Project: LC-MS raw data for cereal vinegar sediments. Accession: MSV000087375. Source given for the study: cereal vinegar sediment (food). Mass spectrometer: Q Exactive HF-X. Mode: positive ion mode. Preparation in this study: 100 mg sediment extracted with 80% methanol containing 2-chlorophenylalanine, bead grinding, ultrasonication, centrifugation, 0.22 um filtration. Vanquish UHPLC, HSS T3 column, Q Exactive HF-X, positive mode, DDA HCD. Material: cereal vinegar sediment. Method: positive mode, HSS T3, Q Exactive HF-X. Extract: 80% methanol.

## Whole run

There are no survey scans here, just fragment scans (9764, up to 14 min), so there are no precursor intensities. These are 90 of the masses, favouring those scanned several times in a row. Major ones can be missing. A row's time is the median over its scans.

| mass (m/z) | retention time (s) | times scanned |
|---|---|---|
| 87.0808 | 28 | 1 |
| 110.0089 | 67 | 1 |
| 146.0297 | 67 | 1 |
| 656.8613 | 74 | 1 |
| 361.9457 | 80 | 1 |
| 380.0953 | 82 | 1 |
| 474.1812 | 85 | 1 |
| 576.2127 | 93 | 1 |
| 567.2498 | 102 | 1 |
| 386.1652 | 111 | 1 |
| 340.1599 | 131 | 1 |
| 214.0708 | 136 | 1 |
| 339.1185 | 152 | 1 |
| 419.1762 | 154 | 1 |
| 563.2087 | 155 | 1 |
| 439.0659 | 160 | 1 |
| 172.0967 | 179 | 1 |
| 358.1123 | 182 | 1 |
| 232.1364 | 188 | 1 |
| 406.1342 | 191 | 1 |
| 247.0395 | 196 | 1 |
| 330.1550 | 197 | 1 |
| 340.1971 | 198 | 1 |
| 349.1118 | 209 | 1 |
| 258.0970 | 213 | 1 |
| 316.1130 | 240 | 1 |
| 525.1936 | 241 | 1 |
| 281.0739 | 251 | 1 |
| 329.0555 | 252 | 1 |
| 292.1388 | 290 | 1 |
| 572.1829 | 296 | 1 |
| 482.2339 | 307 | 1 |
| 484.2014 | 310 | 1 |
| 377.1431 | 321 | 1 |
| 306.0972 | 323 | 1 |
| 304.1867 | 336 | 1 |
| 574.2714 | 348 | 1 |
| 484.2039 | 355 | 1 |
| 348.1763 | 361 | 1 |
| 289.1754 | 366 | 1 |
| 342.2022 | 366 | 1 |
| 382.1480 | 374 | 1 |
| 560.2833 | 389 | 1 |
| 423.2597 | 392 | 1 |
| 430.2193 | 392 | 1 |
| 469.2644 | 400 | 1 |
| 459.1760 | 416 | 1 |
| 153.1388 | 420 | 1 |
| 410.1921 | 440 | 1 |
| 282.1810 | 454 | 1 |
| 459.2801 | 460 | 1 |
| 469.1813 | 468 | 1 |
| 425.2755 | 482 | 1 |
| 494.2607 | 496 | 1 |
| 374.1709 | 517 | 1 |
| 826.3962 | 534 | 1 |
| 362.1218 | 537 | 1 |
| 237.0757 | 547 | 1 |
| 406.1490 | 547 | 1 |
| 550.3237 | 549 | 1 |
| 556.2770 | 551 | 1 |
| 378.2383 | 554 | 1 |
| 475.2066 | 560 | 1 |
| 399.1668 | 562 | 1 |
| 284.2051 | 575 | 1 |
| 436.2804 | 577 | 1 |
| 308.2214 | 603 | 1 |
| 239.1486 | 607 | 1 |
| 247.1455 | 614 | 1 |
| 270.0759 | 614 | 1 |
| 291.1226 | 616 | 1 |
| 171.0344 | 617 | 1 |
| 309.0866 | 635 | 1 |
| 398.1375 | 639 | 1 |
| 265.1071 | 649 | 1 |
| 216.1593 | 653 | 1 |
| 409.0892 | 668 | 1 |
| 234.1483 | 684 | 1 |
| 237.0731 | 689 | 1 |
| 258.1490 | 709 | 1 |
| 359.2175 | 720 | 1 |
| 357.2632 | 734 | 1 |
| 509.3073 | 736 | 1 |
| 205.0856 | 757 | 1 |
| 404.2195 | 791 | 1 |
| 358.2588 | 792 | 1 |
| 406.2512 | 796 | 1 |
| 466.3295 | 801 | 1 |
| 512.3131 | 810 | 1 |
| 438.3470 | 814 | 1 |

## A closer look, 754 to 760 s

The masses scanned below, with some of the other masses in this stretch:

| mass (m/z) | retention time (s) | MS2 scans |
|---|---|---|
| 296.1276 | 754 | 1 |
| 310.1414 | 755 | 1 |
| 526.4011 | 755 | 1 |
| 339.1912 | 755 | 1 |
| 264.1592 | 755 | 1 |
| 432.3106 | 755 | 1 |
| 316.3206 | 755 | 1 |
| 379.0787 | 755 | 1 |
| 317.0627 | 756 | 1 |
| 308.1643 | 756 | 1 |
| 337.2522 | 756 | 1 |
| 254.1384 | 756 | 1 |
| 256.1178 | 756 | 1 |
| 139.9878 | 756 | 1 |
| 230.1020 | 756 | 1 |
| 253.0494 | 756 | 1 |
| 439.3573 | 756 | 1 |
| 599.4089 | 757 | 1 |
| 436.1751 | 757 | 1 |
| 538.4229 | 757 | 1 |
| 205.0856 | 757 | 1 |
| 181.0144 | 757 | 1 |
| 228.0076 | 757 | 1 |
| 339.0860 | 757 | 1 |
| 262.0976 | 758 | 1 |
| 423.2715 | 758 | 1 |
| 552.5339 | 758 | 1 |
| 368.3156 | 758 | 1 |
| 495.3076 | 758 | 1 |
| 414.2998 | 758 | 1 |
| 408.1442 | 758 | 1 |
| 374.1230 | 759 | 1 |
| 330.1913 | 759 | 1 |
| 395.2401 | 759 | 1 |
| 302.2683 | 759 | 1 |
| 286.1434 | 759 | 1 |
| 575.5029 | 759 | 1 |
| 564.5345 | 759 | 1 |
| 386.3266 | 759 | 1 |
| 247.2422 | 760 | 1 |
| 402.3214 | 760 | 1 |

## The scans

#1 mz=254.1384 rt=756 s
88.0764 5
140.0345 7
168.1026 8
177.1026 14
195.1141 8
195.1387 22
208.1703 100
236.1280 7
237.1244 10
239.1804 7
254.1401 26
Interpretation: Best ion formula, uncertain: C13H20NO4+. A better scan would help confirm this. Some main peaks are unassigned, so the spectrum may be mixed.

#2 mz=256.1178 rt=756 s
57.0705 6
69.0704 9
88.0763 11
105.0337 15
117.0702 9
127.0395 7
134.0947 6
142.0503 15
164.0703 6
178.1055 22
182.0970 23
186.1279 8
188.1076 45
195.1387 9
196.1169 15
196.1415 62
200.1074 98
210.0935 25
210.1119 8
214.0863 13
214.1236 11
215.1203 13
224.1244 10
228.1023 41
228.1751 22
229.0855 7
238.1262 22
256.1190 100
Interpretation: Best ion formula, uncertain: C12H18NO5+. Another ion of the same compound would help confirm this.

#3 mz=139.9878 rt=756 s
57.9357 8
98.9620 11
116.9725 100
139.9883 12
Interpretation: Reads as inorganic or metal-containing ion.

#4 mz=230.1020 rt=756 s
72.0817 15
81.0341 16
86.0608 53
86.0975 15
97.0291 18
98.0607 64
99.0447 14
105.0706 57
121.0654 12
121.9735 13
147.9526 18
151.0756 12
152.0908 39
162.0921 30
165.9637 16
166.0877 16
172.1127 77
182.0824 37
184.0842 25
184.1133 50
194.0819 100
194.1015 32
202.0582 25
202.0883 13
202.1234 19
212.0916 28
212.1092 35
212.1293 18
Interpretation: The ion is C10H16NO5+. A better scan would help confirm this.
Peak assignments: 72.0817 C4H10N+ loss of C6H6O5; 81.0341 C5H5O+ loss of C5H11NO4; 86.0608 C4H8NO+ loss of C6H8O4; 86.0975 C5H12N+ loss of C5H4O5; 97.0291 C5H5O2+ loss of C5H11NO3; 98.0607 C5H8NO+ loss of C5H8O4; 99.0447 C5H7O2+ loss of C5H9NO3; 105.0706 C8H9+ loss of C2H7NO5; 121.0654 C8H9O+ loss of C2H7NO4; 151.0756 C9H11O2+ loss of CH5NO3; 166.0877 C9H12NO2+ loss of CH2O2 + H2O; 182.0824 C9H12NO3+ loss of CH4O2; 194.0819 C10H12NO3+ loss of 2 H2O

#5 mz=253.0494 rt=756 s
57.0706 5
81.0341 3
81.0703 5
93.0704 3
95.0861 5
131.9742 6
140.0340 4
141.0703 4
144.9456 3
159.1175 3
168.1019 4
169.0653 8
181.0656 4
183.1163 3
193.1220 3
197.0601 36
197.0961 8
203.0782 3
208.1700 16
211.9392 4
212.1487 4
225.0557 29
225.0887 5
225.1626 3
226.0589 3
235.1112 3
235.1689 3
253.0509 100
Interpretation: Ion C15H9O4+, likely [M+H]+ of C15H8O4; structure open. A better scan would help confirm this.
Peak assignments: 169.0653 C12H9O+ loss of C3O3; 181.0656 C13H9O+ loss of C2O3; 197.0601 C13H9O2+ loss of C2O2; 225.0557 C14H9O3+ loss of CO; 253.0509 C15H9O4+ (precursor)

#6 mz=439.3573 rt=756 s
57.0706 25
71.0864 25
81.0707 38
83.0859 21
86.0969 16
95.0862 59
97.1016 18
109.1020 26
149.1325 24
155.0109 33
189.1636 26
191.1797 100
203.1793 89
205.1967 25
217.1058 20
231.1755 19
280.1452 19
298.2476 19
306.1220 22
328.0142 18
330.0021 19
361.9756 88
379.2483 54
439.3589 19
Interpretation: Small ions: 109.1020 C8H13+, 97.1016 C7H13+, 95.0862 C7H11+, 86.0969 C5H12N+, 83.0859 C6H11+, 81.0707 C6H9+, 71.0864 C5H11+, 57.0706 C4H9+. Often a marker: 86.0969 (leucine or isoleucine immonium); isomers are possible. Formula: undetermined. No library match.

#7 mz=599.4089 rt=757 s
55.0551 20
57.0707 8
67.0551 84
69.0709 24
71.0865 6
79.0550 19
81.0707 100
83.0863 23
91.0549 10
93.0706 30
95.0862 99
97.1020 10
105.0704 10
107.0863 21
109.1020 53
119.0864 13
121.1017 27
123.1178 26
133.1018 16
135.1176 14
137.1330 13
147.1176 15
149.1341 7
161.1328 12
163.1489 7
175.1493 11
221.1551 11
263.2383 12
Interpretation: Best ion formula, uncertain: C40H55O4+. This spectrum alone may not be enough to confirm it.
Peak assignments: 55.0551 C4H7+; 57.0707 C4H9+; 67.0551 C5H7+; 69.0709 C5H9+; 71.0865 C5H11+; 79.0550 C6H7+; 81.0707 C6H9+; 83.0863 C6H11+; 91.0549 C7H7+; 93.0706 C7H9+; 95.0862 C7H11+; 97.1020 C7H13+; 105.0704 C8H9+; 107.0863 C8H11+; 109.1020 C8H13+; 119.0864 C9H11+; 121.1017 C9H13+; 123.1178 C9H15+; 133.1018 C10H13+; 135.1176 C10H15+; 137.1330 C10H17+; 147.1176 C11H15+; 149.1341 C11H17+; 161.1328 C12H17+; 163.1489 C12H19+; 175.1493 C13H19+; 221.1551 C14H21O2+; 263.2383 C18H31O+

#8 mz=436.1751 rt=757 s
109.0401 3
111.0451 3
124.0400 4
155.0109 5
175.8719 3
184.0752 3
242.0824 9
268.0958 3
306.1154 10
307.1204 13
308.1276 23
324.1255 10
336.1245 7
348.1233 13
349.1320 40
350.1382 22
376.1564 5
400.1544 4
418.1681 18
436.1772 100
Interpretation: Best ion formula, uncertain: C25H26NO6+.
Peak assignments: 111.0451 C6H7O2+; 124.0400 C6H6NO2+; 242.0824 C14H12NO3+ loss of C11H14O3; 308.1276 C16H20O6+•; 324.1255 C19H18NO4+ loss of C6H8O2; 336.1245 C20H18NO4+ loss of C5H8O2; 349.1320 C21H19NO4+•; 376.1564 C23H22NO4+ loss of C2H4O2; 418.1681 C25H24NO5+ loss of H2O; 436.1772 C25H26NO6+ (precursor)

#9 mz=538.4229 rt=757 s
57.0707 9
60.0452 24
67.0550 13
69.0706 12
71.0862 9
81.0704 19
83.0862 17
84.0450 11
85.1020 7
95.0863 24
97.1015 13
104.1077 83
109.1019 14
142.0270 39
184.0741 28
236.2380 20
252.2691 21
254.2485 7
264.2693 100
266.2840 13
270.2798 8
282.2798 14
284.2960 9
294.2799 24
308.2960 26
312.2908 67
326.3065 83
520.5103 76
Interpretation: Probably LPE O-23:0, C28H60NO6P, as [M+H]+.
Peak assignments: 57.0707 C4H9+; 60.0452 C2H6NO+; 67.0550 C5H7+; 69.0706 C5H9+; 71.0862 C5H11+; 81.0704 C6H9+; 83.0862 C6H11+; 84.0450 C4H6NO+; 85.1020 C6H13+; 95.0863 C7H11+; 97.1015 C7H13+; 104.1077 C5H14NO+; 109.1019 C8H13+; 142.0270 C2H9NO4P+; 184.0741 C5H15NO4P+; 236.2380 C16H30N+; 252.2691 C17H34N+; 254.2485 C16H32NO+; 264.2693 C18H34N+; 270.2798 C17H36NO+; 282.2798 C18H36NO+; 284.2960 C18H38NO+; 294.2799 C19H36NO+; 312.2908 C19H38NO2+; 326.3065 C20H40NO2+

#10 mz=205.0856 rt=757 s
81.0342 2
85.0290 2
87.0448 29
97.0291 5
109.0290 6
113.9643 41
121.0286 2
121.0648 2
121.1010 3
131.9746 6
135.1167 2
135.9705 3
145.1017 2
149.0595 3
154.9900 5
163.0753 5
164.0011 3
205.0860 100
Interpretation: Best ion formula, uncertain: C12H13O3+.

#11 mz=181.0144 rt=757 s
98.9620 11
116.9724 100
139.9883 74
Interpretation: Reads as inorganic or metal-containing ion.

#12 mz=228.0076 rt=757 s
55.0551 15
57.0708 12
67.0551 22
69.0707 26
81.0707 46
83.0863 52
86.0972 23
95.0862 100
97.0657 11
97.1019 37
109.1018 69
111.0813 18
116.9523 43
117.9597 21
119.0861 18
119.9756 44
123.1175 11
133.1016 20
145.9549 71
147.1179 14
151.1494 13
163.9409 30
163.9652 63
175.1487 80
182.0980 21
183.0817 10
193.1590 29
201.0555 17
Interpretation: Formula: undetermined. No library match.

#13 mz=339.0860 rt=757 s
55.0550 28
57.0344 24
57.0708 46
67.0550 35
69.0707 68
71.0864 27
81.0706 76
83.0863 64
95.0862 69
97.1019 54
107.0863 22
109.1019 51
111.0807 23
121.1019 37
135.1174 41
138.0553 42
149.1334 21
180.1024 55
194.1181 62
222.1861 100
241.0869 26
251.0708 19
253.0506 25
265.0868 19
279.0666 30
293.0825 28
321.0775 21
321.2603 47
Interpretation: Best ion formula, uncertain: C19H15O6+.

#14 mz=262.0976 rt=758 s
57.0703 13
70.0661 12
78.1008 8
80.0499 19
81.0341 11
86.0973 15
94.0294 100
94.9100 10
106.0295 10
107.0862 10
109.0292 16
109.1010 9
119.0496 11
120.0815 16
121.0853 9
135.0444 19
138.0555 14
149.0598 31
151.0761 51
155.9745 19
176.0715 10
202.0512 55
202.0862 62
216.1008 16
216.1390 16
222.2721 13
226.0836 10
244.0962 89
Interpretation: Small ions: 151.0761 C9H11O2+, 138.0555 C7H8NO2+, 120.0815 C8H10N+, 109.0292 C6H5O2+, 107.0862 C8H11+, 94.0294 C5H4NO+, 86.0973 C5H12N+, 81.0341 C5H5O+, 80.0499 C5H6N+, 57.0703 C4H9+. Often a marker: 120.0815 (phenylalanine immonium), 86.0973 (leucine or isoleucine immonium); isomers are possible. Formula: undetermined. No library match.

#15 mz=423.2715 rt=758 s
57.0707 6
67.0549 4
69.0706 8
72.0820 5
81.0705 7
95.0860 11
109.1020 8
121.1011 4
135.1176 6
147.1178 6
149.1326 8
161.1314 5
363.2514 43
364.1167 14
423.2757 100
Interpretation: Best ion formula, uncertain: C22H40NaO6+.
Peak assignments: 57.0707 C4H9+; 67.0549 C5H7+; 69.0706 C5H9+; 81.0705 C6H9+; 95.0860 C7H11+; 109.1020 C8H13+; 121.1011 C9H13+; 135.1176 C10H15+; 147.1178 C11H15+; 149.1326 C11H17+; 363.2514 C20H36NaO4+ loss of C2H4O2; 423.2757 C22H40NaO6+ (precursor)

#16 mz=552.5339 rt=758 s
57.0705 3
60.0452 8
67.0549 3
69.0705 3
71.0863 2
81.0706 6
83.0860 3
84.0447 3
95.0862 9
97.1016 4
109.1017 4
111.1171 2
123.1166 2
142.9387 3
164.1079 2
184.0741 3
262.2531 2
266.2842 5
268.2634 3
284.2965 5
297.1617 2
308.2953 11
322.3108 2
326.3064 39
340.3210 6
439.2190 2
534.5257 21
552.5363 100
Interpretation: Tentatively the lipid Cer 35:0;O3 (C35H71NO4, [M+H-H2O]+).
Peak assignments: 57.0705 C4H9+; 60.0452 C2H6NO+; 67.0549 C5H7+; 69.0705 C5H9+; 71.0863 C5H11+; 81.0706 C6H9+; 83.0860 C6H11+; 84.0447 C4H6NO+; 95.0862 C7H11+; 97.1016 C7H13+; 109.1017 C8H13+; 111.1171 C8H15+; 123.1166 C9H15+; 164.1079 C10H14NO+; 284.2965 C18H38NO+; 308.2953 C20H38NO+; 322.3108 C21H40NO+; 326.3064 C20H40NO2+; 534.5257 C35H68NO2+ loss of H2O; 552.5363 C35H70NO3+ (precursor)

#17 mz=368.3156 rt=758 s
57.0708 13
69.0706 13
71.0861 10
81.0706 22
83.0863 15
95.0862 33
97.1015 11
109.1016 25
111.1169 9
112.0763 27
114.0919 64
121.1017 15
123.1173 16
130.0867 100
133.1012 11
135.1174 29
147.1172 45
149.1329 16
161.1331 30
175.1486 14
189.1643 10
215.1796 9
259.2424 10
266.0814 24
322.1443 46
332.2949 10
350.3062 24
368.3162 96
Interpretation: Ion C22H42NO3+, likely [M+H]+ of C22H41NO3; structure open.
Peak assignments: 57.0708 C4H9+; 69.0706 C5H9+; 71.0861 C5H11+; 81.0706 C6H9+; 83.0863 C6H11+; 95.0862 C7H11+; 97.1015 C7H13+; 109.1016 C8H13+; 111.1169 C8H15+; 112.0763 C6H10NO+; 114.0919 C6H12NO+; 121.1017 C9H13+; 123.1173 C9H15+; 130.0867 C6H12NO2+; 133.1012 C10H13+; 135.1174 C10H15+; 147.1172 C11H15+; 149.1329 C11H17+; 161.1331 C12H17+; 175.1486 C13H19+; 189.1643 C14H21+; 259.2424 C19H31+; 350.3062 C22H40NO2+ loss of H2O; 368.3162 C22H42NO3+ (precursor)

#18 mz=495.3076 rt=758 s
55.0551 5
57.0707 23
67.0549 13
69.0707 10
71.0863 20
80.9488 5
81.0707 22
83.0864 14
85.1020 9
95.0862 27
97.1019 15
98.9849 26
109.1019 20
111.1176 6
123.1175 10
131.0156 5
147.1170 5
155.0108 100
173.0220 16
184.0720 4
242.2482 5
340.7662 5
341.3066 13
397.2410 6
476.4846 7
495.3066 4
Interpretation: Ion C24H48O8P+, likely [M+H]+ of C24H47O8P; structure open.
Peak assignments: 55.0551 C4H7+; 57.0707 C4H9+; 67.0549 C5H7+; 69.0707 C5H9+; 71.0863 C5H11+; 81.0707 C6H9+; 83.0864 C6H11+; 85.1020 C6H13+; 95.0862 C7H11+; 97.1019 C7H13+; 98.9849 H4O4P+; 109.1019 C8H13+; 111.1176 C8H15+; 123.1175 C9H15+; 147.1170 C11H15+; 155.0108 C3H8O5P+; 173.0220 C3H10O6P+; 341.3066 C21H41O3+ loss of C3H7O5P; 495.3066 C24H48O8P+ (precursor)

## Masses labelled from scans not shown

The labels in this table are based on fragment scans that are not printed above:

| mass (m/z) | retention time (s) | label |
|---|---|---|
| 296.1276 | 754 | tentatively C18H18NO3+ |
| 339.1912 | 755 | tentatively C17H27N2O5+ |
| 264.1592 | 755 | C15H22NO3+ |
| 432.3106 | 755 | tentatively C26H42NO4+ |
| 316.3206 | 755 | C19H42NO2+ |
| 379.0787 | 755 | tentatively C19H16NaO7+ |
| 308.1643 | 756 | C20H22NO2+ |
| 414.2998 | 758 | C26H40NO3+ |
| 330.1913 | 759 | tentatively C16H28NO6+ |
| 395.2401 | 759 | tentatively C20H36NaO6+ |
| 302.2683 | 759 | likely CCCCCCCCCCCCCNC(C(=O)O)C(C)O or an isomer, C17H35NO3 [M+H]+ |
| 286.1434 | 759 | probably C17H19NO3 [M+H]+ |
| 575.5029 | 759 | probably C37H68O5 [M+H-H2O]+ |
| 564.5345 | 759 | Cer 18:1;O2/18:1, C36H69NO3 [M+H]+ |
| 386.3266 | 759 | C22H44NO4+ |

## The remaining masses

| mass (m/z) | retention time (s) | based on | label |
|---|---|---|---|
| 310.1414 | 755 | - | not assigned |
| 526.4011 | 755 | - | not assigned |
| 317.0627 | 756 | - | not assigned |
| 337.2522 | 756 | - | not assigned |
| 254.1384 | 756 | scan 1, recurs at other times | tentatively C13H20NO4+ (the spectrum may be mixed) (perhaps background, or a peak's tail) |
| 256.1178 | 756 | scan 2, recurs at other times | tentatively C12H18NO5+ (perhaps background, or a peak's tail) |
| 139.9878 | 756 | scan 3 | probably an inorganic or metal-containing ion |
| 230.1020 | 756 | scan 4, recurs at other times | probably C10H16NO5+ (perhaps background, or a peak's tail) |
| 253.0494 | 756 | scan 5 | probably C15H8O4 [M+H]+ |
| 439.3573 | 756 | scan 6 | not assigned |
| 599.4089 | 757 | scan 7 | tentatively C40H55O4+ |
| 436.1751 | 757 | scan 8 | tentatively C25H26NO6+ |
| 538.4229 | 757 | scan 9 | likely LPE O-23:0, C28H60NO6P [M+H]+ |
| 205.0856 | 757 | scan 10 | tentatively C12H13O3+ |
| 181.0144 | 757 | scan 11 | probably an inorganic or metal-containing ion |
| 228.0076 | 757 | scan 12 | not assigned |
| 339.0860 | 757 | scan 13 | tentatively C19H15O6+ |
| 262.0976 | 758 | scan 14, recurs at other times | not assigned (perhaps background, or a peak's tail) |
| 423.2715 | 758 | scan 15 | tentatively C22H40NaO6+ |
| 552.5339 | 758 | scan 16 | tentatively Cer 35:0;O3, C35H71NO4 [M+H-H2O]+ |
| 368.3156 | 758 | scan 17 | probably C22H41NO3 [M+H]+ |
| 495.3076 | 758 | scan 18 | probably C24H47O8P [M+H]+ |
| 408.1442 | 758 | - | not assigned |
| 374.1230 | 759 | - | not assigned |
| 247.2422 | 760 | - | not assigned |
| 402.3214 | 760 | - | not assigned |